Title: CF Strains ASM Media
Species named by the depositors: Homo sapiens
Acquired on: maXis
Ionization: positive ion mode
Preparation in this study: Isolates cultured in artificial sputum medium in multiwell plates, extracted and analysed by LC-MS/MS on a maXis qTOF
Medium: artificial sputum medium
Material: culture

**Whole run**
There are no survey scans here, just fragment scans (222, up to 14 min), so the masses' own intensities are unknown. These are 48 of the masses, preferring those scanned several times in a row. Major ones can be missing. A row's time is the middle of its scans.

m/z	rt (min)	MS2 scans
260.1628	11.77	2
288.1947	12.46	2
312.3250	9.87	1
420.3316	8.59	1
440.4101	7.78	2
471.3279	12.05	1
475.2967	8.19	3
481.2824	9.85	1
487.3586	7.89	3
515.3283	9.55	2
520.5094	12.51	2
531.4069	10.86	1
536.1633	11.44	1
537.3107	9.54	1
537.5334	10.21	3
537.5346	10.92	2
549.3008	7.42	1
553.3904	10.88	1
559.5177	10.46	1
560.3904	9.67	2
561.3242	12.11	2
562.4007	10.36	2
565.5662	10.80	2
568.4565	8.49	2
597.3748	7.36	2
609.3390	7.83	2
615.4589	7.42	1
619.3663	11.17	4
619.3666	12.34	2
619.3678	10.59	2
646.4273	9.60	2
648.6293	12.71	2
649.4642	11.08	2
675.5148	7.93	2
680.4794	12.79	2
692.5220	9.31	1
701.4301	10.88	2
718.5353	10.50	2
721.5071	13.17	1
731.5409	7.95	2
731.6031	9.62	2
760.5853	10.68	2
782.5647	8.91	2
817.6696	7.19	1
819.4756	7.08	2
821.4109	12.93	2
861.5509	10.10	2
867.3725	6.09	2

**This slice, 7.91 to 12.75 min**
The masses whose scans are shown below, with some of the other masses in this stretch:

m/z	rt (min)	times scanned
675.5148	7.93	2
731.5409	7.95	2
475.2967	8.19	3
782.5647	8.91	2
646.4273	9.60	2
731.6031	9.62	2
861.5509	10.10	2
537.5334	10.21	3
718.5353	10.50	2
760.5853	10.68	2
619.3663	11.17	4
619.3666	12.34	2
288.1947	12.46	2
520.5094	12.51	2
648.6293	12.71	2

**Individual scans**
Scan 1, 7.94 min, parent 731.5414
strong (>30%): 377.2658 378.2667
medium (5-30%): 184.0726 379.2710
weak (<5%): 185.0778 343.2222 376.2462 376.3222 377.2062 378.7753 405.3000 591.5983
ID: Composition C42H76NaO8+; not identified further.

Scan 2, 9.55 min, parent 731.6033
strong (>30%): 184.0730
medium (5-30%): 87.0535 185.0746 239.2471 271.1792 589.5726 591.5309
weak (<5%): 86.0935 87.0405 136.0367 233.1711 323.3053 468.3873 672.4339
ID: sphingomyelin; SM 36:1;O2; C41H83N2O6P; [M+H]+. Sum composition; the individual chains are not resolved.
Annotated peaks: m/z 184.0730 C5H15NO4P+ | m/z 239.2471 C15H31N2+ | m/z 323.3053 C20H39N2O+

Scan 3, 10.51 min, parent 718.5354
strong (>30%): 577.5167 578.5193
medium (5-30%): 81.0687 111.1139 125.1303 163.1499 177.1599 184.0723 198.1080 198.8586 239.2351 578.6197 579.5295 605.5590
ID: Composition C39H77NO8P+; not identified further. Likely class: Glycerophospholipids.
Annotated peaks: m/z 81.0687 C6H9+ | m/z 184.0723 C5H15NO4P+ | m/z 239.2351 C16H31O+ | m/z 577.5167 C37H69O4+

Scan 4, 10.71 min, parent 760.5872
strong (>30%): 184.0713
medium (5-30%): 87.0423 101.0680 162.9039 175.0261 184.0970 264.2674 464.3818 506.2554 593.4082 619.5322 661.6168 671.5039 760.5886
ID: phosphatidylcholine; PC 34:1; C42H82NO8P; [M+H]+.
Annotated peaks: m/z 184.0970 C9H14NO3+ | m/z 264.2674 C18H34N+ | m/z 619.5322 C39H71O5+ | m/z 671.5039 C38H72O7P+ | m/z 760.5886 C42H83NO8P+ (precursor)

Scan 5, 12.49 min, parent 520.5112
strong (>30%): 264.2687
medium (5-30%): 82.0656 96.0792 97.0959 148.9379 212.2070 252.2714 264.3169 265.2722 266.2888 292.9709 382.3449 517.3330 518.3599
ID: Level 3: Cer 18:1;O2/16:0 | C34H67NO3 | [M+H-H2O]+. Double-bond positions are not determined.
Annotated peaks: m/z 82.0656 C5H8N+ | m/z 264.2687 C18H34N+

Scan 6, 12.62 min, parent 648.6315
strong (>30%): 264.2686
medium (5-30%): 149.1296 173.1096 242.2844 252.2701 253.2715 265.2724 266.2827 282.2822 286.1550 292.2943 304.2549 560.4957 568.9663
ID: Level 3: Cer 18:1;O2/24:1 | C42H81NO3 | [M+H]+.
Annotated peaks: m/z 242.2844 C16H36N+ | m/z 252.2701 C17H34N+ | m/z 264.2686 C18H34N+ | m/z 266.2827 C18H36N+

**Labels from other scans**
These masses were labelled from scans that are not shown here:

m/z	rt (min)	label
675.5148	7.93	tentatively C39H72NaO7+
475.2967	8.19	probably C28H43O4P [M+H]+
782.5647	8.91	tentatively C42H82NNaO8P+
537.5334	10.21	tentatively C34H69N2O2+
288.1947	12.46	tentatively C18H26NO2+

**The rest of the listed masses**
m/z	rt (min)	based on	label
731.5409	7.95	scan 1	C42H76NaO8+
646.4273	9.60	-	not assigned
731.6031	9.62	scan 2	SM 36:1;O2, C41H83N2O6P [M+H]+
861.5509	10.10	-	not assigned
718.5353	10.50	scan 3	C39H77NO8P+
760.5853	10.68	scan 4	PC 34:1, C42H82NO8P [M+H]+
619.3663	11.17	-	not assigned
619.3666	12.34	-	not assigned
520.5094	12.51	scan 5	Cer 18:1;O2/16:0, C34H67NO3 [M+H-H2O]+
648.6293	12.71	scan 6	Cer 18:1;O2/24:1, C42H81NO3 [M+H]+